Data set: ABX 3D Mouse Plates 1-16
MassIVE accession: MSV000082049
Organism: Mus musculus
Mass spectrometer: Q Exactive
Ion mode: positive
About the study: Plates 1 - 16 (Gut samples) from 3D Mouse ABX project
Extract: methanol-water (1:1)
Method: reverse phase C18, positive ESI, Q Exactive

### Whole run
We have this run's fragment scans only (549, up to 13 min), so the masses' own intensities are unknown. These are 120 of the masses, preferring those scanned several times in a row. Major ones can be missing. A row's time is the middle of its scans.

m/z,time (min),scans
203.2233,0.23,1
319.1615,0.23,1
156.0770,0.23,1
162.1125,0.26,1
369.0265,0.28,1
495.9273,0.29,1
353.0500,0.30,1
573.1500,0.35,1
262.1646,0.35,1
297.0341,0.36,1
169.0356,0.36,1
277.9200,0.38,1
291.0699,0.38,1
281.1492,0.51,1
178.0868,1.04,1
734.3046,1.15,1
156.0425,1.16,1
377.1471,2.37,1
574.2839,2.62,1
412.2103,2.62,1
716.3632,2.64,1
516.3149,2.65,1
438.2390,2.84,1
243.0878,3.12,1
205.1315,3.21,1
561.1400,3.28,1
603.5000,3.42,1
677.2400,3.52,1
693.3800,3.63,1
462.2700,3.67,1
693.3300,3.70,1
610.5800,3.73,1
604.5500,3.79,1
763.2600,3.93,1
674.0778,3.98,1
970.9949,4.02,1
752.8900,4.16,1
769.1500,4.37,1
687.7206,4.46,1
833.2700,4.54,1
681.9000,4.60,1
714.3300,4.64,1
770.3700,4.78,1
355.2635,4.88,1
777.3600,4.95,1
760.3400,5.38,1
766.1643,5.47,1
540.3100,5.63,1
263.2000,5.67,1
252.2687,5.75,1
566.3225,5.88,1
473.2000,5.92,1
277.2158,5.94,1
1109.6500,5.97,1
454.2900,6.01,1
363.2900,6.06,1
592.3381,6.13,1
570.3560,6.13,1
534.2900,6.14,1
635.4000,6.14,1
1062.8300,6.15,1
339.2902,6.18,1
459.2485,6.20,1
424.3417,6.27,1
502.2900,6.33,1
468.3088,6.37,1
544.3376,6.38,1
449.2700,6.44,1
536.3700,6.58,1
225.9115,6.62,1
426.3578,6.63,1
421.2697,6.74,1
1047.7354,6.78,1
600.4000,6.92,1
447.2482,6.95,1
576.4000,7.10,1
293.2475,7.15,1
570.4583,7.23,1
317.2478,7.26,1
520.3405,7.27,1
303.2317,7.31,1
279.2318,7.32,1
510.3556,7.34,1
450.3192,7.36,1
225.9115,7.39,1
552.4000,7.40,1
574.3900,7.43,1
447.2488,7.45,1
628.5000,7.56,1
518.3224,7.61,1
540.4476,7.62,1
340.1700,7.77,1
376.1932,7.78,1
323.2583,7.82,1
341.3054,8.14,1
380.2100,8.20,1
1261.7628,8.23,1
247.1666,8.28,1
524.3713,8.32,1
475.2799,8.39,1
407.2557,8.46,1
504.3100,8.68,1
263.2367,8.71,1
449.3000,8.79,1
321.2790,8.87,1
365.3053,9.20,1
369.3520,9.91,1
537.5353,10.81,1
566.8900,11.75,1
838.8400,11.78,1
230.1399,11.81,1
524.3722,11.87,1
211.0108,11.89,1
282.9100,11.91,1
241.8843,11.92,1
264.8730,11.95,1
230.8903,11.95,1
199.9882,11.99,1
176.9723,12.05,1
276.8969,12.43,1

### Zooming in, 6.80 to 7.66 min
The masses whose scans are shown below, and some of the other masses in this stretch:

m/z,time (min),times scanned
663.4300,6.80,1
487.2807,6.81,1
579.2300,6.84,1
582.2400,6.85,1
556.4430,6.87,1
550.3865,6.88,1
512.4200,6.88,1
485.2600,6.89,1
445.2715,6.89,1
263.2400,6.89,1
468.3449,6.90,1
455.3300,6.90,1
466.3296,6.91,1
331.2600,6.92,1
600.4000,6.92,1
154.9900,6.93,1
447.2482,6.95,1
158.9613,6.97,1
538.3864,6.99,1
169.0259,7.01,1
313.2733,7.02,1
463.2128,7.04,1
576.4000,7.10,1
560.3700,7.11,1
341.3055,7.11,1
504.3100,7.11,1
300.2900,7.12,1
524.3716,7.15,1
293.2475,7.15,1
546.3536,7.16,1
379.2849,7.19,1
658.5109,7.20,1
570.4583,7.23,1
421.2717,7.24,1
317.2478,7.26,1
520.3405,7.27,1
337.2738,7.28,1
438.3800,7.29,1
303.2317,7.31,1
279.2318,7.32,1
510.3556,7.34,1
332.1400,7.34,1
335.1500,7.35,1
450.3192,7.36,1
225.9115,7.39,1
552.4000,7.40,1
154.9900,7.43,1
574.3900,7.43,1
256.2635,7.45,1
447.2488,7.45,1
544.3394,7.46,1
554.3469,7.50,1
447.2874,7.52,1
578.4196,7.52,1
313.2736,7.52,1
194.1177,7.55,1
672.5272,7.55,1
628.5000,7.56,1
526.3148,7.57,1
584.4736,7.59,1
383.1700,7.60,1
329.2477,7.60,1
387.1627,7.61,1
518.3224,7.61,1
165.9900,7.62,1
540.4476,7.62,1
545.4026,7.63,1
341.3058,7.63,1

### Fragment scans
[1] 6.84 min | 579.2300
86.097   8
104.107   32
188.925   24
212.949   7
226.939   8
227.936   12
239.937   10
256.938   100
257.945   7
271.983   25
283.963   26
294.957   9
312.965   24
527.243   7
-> By mass alone: 104.107 C5H14NO+, 86.097 C5H12N+. No confident formula. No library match.

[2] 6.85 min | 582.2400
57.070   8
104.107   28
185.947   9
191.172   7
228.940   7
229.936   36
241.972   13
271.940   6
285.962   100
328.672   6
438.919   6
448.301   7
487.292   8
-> By mass alone: 104.107 C5H14NO+, 57.070 C4H9+. No confident formula. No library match.

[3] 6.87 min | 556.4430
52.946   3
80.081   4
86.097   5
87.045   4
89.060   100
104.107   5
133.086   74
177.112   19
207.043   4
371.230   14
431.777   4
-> Likely Octaethylene glycol monododecyl ether, CCCCCCCCCCCCOCCOCCOCCOCCOCCOCCOCCOCCO or a close isomer (C28H58O9, [M+NH4]+). Confidence 0.74. Likely class: Organooxygen compounds.
Fragment ions: m/z 177.112 C8H17O4+ | m/z 133.086 C6H13O3+ | m/z 89.060 C4H9O2+ | m/z 87.045 C4H7O2+

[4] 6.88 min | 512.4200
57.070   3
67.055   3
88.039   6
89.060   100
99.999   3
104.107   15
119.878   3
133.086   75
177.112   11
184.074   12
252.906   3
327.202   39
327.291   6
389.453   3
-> By mass alone: 133.086 C6H13O3+, 104.107 C5H14NO+, 89.060 C4H9O2+, 88.039 C3H6NO2+. No confident formula. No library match.

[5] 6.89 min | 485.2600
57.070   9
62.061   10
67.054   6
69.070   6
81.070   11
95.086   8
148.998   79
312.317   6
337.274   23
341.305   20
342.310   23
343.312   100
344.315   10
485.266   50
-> By mass alone: 95.086 C7H11+, 81.070 C6H9+, 69.070 C5H9+, 67.054 C5H7+, 62.061 C2H8NO+, 57.070 C4H9+. No confident formula. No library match.

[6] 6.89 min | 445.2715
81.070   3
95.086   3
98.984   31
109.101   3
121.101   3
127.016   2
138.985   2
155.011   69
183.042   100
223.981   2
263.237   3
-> Ion formula probably C25H42KO4+. This ion alone may not settle the call. Confidence 0.52.
Fragment ions: m/z 183.042 C7H12KO3+ | m/z 155.011 C5H8KO3+ | m/z 98.984 C2H4KO2+

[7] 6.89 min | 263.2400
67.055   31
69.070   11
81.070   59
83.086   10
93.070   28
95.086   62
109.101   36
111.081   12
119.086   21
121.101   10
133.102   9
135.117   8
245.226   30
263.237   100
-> Ion formula probably C18H31O+. Confidence 0.80.
Fragment ions: m/z 263.237 precursor | m/z 245.226 C18H29+ (H2O lost) | m/z 135.117 C10H15+ (C8H16O lost) | m/z 133.102 C10H13+ (C8H18O lost) | m/z 121.101 C9H13+ (C9H18O lost) | m/z 119.086 C9H11+ (C9H20O lost) | m/z 111.081 C7H11O+ (C11H20 lost) | m/z 109.101 C8H13+ (C10H18O lost) | m/z 95.086 C7H11+ (C11H20O lost) | m/z 93.070 C7H9+ (C11H22O lost) | m/z 83.086 C6H11+ (C12H20O lost) | m/z 81.070 C6H9+ (C12H22O lost) | m/z 69.070 C5H9+ (C13H22O lost) | m/z 67.055 C5H7+ (C13H24O lost)

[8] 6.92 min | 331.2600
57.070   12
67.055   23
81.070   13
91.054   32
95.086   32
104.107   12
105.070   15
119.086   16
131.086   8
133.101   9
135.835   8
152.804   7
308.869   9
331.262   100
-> Ion formula probably C20H36NaO2+. This ion alone may not settle the call. Confidence 0.71.
Fragment ions: m/z 331.262 precursor | m/z 133.101 C10H13+ | m/z 131.086 C10H11+ | m/z 119.086 C9H11+ | m/z 105.070 C8H9+ | m/z 95.086 C7H11+ | m/z 91.054 C7H7+ | m/z 81.070 C6H9+ | m/z 67.055 C5H7+ | m/z 57.070 C4H9+

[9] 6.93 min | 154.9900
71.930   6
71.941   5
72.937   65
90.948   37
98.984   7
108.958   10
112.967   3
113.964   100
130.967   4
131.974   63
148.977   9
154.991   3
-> Reads as inorganic or metal-containing ion. Confidence 0.80.

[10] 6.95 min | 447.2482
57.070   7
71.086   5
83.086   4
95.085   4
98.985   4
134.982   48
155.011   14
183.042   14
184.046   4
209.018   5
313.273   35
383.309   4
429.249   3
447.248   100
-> [M+Na]+ of C20H41O7P; a weak lead is CCCCCCCCCCCCCCCC(=O)OCC(O)COP(=O)(O)OC or something close to it. Confidence 0.55. Likely class: Glycerophospholipids.
Fragment ions: m/z 447.248 precursor | m/z 313.273 C19H37O3+ (CH4NaO4P lost) | m/z 209.018 C4H11NaO6P+ | m/z 134.982 CH5NaO4P+ | m/z 95.085 C7H11+ | m/z 83.086 C6H11+ | m/z 71.086 C5H11+ | m/z 57.070 C4H9+

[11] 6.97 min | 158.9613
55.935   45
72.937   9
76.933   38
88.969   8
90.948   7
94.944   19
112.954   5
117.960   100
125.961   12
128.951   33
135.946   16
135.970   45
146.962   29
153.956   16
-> Reads as salt cluster ion. Confidence 0.80.

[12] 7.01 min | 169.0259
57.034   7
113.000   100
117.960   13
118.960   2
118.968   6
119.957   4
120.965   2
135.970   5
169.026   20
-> Ion C4H10O5P+, likely [M+H]+ of C4H9O5P; structure open. Confidence 0.84. Likely class: Organic phosphoric acids and derivatives. This scan alone may not settle the call.
Fragment ions: m/z 169.026 precursor | m/z 113.000 CH6O4P+ (C3H4O lost) | m/z 57.034 C3H5O+ (CH5O4P lost)
Candidates for C4H9O5P [M+H]+, with the chance of each: methyl oxiran-2-ylmethyl hydrogen phosphate, COP(=O)(O)OCC1CO1 (0.12) | COP1(=O)OCC(O)CO1 (0.03) | something else (0.85)

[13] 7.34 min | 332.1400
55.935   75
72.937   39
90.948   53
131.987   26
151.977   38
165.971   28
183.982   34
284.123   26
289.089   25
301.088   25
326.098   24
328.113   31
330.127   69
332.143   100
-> Likely iron adduct ion: FeC14H27N3ONa+. Confidence 0.72.

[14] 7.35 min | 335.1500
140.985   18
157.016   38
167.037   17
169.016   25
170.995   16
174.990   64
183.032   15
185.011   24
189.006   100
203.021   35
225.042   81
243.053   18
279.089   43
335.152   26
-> Likely nickel adduct ion: NiC16H27N3O+. Confidence 0.84.

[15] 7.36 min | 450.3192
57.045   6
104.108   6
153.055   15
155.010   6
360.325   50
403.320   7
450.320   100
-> Ion formula probably C24H45NNaO5+. This scan alone may not settle the call. Confidence 0.72.
Fragment ions: m/z 450.320 precursor | m/z 360.325 C22H43NNaO+ (C2H2O4 lost) | m/z 153.055 C8H9O3+

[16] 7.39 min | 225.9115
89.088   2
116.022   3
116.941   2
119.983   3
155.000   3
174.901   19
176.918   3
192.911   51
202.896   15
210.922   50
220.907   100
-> Reads as inorganic or metal-containing ion. Confidence 0.80.

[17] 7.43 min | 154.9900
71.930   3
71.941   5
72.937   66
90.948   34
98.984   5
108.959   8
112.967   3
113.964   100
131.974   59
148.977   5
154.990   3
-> Reads as inorganic or metal-containing ion. Confidence 0.80.

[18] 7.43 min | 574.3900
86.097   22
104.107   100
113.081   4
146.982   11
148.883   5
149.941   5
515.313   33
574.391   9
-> By mass alone: 104.107 C5H14NO+, 86.097 C5H12N+. No confident formula. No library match.

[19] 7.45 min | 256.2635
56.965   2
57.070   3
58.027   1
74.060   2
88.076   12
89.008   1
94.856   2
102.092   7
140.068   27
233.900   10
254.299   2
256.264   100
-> Ion C16H34NO+, likely [M+H]+ of C16H33NO; structure open.

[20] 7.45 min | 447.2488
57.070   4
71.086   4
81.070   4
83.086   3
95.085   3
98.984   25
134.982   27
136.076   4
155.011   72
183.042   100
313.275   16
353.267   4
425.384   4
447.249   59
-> [M+Na]+ of C20H41O7P; a weak lead is CCCCCCCCCCCCCCCC(=O)OCC(O)COP(=O)(O)OC or something close to it. Confidence 0.61. Likely class: Glycerophospholipids.
Fragment ions: m/z 447.249 precursor | m/z 353.267 C19H38NaO4+ (CH3O3P lost) | m/z 313.275 C19H37O3+ (CH4NaO4P lost) | m/z 134.982 CH5NaO4P+ | m/z 71.086 C5H11+ | m/z 57.070 C4H9+

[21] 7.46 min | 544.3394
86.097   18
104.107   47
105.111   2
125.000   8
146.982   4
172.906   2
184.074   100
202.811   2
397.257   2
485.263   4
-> Tentatively the lipid LPC 20:4 (C28H50NO7P, [M+H]+). Confidence 0.61.
Fragment ions: m/z 184.074 C5H15NO4P+ | m/z 125.000 C2H6O4P+ | m/z 104.107 C5H14NO+ | m/z 86.097 C5H12N+

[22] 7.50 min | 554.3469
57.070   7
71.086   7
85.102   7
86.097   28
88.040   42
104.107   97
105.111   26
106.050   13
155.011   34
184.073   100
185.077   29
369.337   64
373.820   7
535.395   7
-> Tentatively the lipid LPS 20:0 (C26H52NO9P, [M+H]+). Confidence 0.65.
Fragment ions: m/z 369.337 C23H45O3+ (C3H8NO6P lost) | m/z 184.073 C5H15NO4P+ | m/z 155.011 C3H8O5P+ | m/z 106.050 C3H8NO3+ | m/z 104.107 C5H14NO+ | m/z 88.040 C3H6NO2+ | m/z 86.097 C5H12N+ | m/z 85.102 C6H13+ | m/z 71.086 C5H11+ | m/z 57.070 C4H9+

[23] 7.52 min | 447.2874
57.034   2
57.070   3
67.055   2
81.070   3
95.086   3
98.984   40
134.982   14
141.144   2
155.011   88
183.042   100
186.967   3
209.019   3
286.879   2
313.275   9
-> Ion formula probably C23H44O6P+. This ion alone may not settle the call. Confidence 0.73.
Fragment ions: m/z 313.275 C19H37O3+ (C4H7O3P lost) | m/z 183.042 C5H12O5P+ | m/z 155.011 C3H8O5P+ | m/z 98.984 H4O4P+

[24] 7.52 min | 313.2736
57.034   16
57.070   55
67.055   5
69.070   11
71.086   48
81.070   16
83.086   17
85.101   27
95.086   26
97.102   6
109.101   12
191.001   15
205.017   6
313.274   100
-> Likely the lipid MG 16:0 (C19H38O4, [M+H-H2O]+). Confidence 0.82.
Fragment ions: m/z 313.274 precursor | m/z 109.101 C8H13+ | m/z 97.102 C7H13+ | m/z 95.086 C7H11+ | m/z 85.101 C6H13+ | m/z 83.086 C6H11+ | m/z 81.070 C6H9+ | m/z 71.086 C5H11+ | m/z 69.070 C5H9+ | m/z 67.055 C5H7+ | m/z 57.070 C4H9+ | m/z 57.034 C3H5O+

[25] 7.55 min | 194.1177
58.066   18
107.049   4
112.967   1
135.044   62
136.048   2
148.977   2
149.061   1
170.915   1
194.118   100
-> [M]+ of C11H16NO2; best candidate, uncertain: (4-carboxyphenyl)methyl-trimethylazanium, C[N+](C)(C)Cc1ccc(C(=O)O)cc1. Confidence 0.57.
Fragment ions: m/z 194.118 precursor | m/z 135.044 C8H7O2+ (C3H9N lost) | m/z 107.049 C7H7O+ (C4H9NO lost) | m/z 58.066 C3H8N+ (C8H8O2 lost)
Candidates for C11H16NO2 [M]+, with the chance of each: (4-carboxyphenyl)methyl-trimethylazanium, C[N+](C)(C)Cc1ccc(C(=O)O)cc1 (0.57) | (3-carboxyphenyl)methyl-trimethylazanium, C[N+](C)(C)Cc1cccc(C(=O)O)c1 (0.06) | something else (0.37)

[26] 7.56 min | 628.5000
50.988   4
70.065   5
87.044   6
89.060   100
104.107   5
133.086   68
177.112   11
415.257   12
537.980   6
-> [M+NH4]+ of C32H66O10; a weak lead is CCCCCCCCCCCCCCOCCOCCOCCOCCOCCOCCOCCOCCOCCO or something close to it. Confidence 0.66. Likely class: Organooxygen compounds.
Fragment ions: m/z 177.112 C8H17O4+ | m/z 133.086 C6H13O3+ | m/z 89.060 C4H9O2+ | m/z 87.044 C4H7O2+

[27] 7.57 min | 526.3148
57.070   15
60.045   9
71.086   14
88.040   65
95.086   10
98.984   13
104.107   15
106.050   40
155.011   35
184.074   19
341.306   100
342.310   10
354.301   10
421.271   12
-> Tentatively the lipid LPS 18:0 (C24H48NO9P, [M+H]+). Confidence 0.92.
Fragment ions: m/z 421.271 C21H42O6P+ (C3H7NO3 lost) | m/z 354.301 C21H40NO3+ (C3H9O6P lost) | m/z 341.306 C21H41O3+ (C3H8NO6P lost) | m/z 184.074 C5H15NO4P+ | m/z 155.011 C3H8O5P+ | m/z 106.050 C3H8NO3+ | m/z 104.107 C5H14NO+ | m/z 98.984 H4O4P+ | m/z 95.086 C7H11+ | m/z 88.040 C3H6NO2+ | m/z 71.086 C5H11+ | m/z 60.045 C2H6NO+ | m/z 57.070 C4H9+

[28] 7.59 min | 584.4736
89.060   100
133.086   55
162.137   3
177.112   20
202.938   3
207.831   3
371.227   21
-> [M+NH4]+ of C30H62O9; a weak lead is CCCCCCCCCCCCCCOCCOCCOCCOCCOCCOCCOCCOCCO or something close to it. Confidence 0.60. Likely class: Organooxygen compounds.
Fragment ions: m/z 371.227 C16H35O9+ | m/z 177.112 C8H17O4+ | m/z 133.086 C6H13O3+ | m/z 89.060 C4H9O2+

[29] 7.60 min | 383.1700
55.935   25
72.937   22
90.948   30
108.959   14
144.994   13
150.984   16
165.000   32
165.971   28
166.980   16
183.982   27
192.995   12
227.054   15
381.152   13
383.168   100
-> Likely iron adduct ion: FeC13H33N3O6+. This scan alone may not settle the call. Confidence 0.78.

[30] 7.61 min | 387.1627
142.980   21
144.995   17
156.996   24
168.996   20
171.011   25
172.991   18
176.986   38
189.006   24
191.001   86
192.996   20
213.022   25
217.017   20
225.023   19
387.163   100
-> Likely calcium adduct ion: CaC16H31N2O4S+. Confidence 0.79.

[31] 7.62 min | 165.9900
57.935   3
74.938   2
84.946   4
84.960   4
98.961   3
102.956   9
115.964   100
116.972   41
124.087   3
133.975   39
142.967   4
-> Reads as inorganic or metal-containing ion. Confidence 0.80.

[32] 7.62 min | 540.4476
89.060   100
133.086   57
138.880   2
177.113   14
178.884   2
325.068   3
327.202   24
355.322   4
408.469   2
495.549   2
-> [M+NH4]+ of C28H58O8; a weak lead is CCCCCCCCCCCCCCOCCOCCOCCOCCOCCOCCOCCO or something close to it. Confidence 0.60. Likely class: Organooxygen compounds.
Fragment ions: m/z 327.202 C14H31O8+

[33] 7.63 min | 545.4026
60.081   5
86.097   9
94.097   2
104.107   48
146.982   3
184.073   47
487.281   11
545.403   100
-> Comes out with scan 32, and the two masses fit one molecule, C28H58O8, as [M+NH4]+ there and [M+Na]+ here. From this scan alone: By mass alone: 104.107 C5H14NO+, 86.097 C5H12N+, 60.081 C3H10N+. No confident formula. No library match.

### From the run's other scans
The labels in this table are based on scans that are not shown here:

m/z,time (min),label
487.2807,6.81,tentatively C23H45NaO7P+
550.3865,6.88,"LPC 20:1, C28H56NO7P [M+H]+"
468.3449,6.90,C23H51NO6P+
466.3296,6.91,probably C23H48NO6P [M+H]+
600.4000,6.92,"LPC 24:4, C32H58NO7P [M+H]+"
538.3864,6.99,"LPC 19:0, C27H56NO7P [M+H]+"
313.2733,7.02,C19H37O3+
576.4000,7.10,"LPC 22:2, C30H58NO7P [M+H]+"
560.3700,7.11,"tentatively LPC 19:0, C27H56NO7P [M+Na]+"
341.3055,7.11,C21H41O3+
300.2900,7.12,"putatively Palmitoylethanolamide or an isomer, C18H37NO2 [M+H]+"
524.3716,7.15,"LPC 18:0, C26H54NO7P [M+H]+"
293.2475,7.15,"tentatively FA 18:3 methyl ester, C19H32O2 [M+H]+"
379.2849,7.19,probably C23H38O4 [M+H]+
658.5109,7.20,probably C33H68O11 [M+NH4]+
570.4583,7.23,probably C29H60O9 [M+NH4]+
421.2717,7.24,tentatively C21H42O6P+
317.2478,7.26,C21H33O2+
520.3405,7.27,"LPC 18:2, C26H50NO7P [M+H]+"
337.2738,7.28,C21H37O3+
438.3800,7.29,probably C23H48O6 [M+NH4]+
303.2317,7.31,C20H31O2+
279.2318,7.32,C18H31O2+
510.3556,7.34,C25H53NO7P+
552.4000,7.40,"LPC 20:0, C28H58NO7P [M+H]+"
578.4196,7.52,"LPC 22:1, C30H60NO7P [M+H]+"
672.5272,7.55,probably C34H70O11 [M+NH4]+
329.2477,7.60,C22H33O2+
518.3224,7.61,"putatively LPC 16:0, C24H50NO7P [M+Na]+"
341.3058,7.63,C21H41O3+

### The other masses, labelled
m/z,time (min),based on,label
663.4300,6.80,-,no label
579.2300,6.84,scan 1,no label
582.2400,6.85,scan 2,no label
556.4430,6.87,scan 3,"likely Octaethylene glycol monododecyl ether or an isomer, C28H58O9 [M+NH4]+, usually a lab contaminant"
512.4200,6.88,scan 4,no label
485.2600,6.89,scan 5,no label
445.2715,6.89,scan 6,tentatively C25H42KO4+
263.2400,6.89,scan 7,tentatively C18H31O+
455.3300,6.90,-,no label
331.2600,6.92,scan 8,tentatively C20H36NaO2+
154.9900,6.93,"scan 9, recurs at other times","probably an inorganic or metal-containing ion (perhaps background, or a peak's tail)"
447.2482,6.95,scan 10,"tentatively CCCCCCCCCCCCCCCC(=O)OCC(O)COP(=O)(O)OC or an isomer, C20H41O7P [M+Na]+"
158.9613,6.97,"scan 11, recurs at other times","probably a salt cluster ion (perhaps background, or a peak's tail)"
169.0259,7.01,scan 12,probably C4H9O5P [M+H]+
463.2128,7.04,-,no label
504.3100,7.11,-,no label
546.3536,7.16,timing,probably [M+Na]+ of the molecule that gives 524.3716 (LPC 18:0)
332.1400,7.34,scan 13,probably an iron adduct ion
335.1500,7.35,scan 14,probably a nickel adduct ion
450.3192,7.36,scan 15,tentatively C24H45NNaO5+
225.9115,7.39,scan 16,probably an inorganic or metal-containing ion
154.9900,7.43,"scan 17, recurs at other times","probably an inorganic or metal-containing ion (perhaps background, or a peak's tail)"
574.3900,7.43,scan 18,no label
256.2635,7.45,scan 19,probably C16H33NO [M+H]+
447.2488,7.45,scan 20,"tentatively CCCCCCCCCCCCCCCC(=O)OCC(O)COP(=O)(O)OC or an isomer, C20H41O7P [M+Na]+"
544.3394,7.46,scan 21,"tentatively LPC 20:4, C28H50NO7P [M+H]+"
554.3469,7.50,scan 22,"tentatively LPS 20:0, C26H52NO9P [M+H]+"
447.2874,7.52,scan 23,tentatively C23H44O6P+
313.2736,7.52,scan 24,"likely MG 16:0, C19H38O4 [M+H-H2O]+"
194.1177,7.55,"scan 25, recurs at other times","tentatively (4-carboxyphenyl)methyl-trimethylazanium, C11H16NO2 [M]+, usually a lab contaminant (perhaps background, or a peak's tail)"
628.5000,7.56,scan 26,"tentatively CCCCCCCCCCCCCCOCCOCCOCCOCCOCCOCCOCCOCCOCCO or an isomer, C32H66O10 [M+NH4]+, usually a lab contaminant"
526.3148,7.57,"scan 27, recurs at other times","tentatively LPS 18:0, C24H48NO9P [M+H]+ (perhaps background, or a peak's tail)"
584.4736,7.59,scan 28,"tentatively CCCCCCCCCCCCCCOCCOCCOCCOCCOCCOCCOCCOCCO or an isomer, C30H62O9 [M+NH4]+, usually a lab contaminant"
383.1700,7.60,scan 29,probably an iron adduct ion
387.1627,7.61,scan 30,probably a calcium adduct ion
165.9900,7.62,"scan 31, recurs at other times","probably an inorganic or metal-containing ion (perhaps background, or a peak's tail)"
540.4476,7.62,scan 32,"tentatively CCCCCCCCCCCCCCOCCOCCOCCOCCOCCOCCOCCO or an isomer, C28H58O8 [M+NH4]+, usually a lab contaminant"
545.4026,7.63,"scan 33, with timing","probably [M+Na]+ of the molecule that gives 540.4476 (tentatively CCCCCCCCCCCCCCOCCOCCOCCOCCOCCOCCOCCO or an isomer), usually a lab contaminant"

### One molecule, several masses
- At 7.15 min, 2 masses probably come from one molecule, LPC 18:0 (C26H54NO7P): 524.3716 [M+H]+ and 546.3536 [M+Na]+.
- At 7.62 min, 2 masses probably come from one molecule, tentatively CCCCCCCCCCCCCCOCCOCCOCCOCCOCCOCCOCCO or an isomer (C28H58O8), usually a lab contaminant: 540.4476 [M+NH4]+ and 545.4026 [M+Na]+.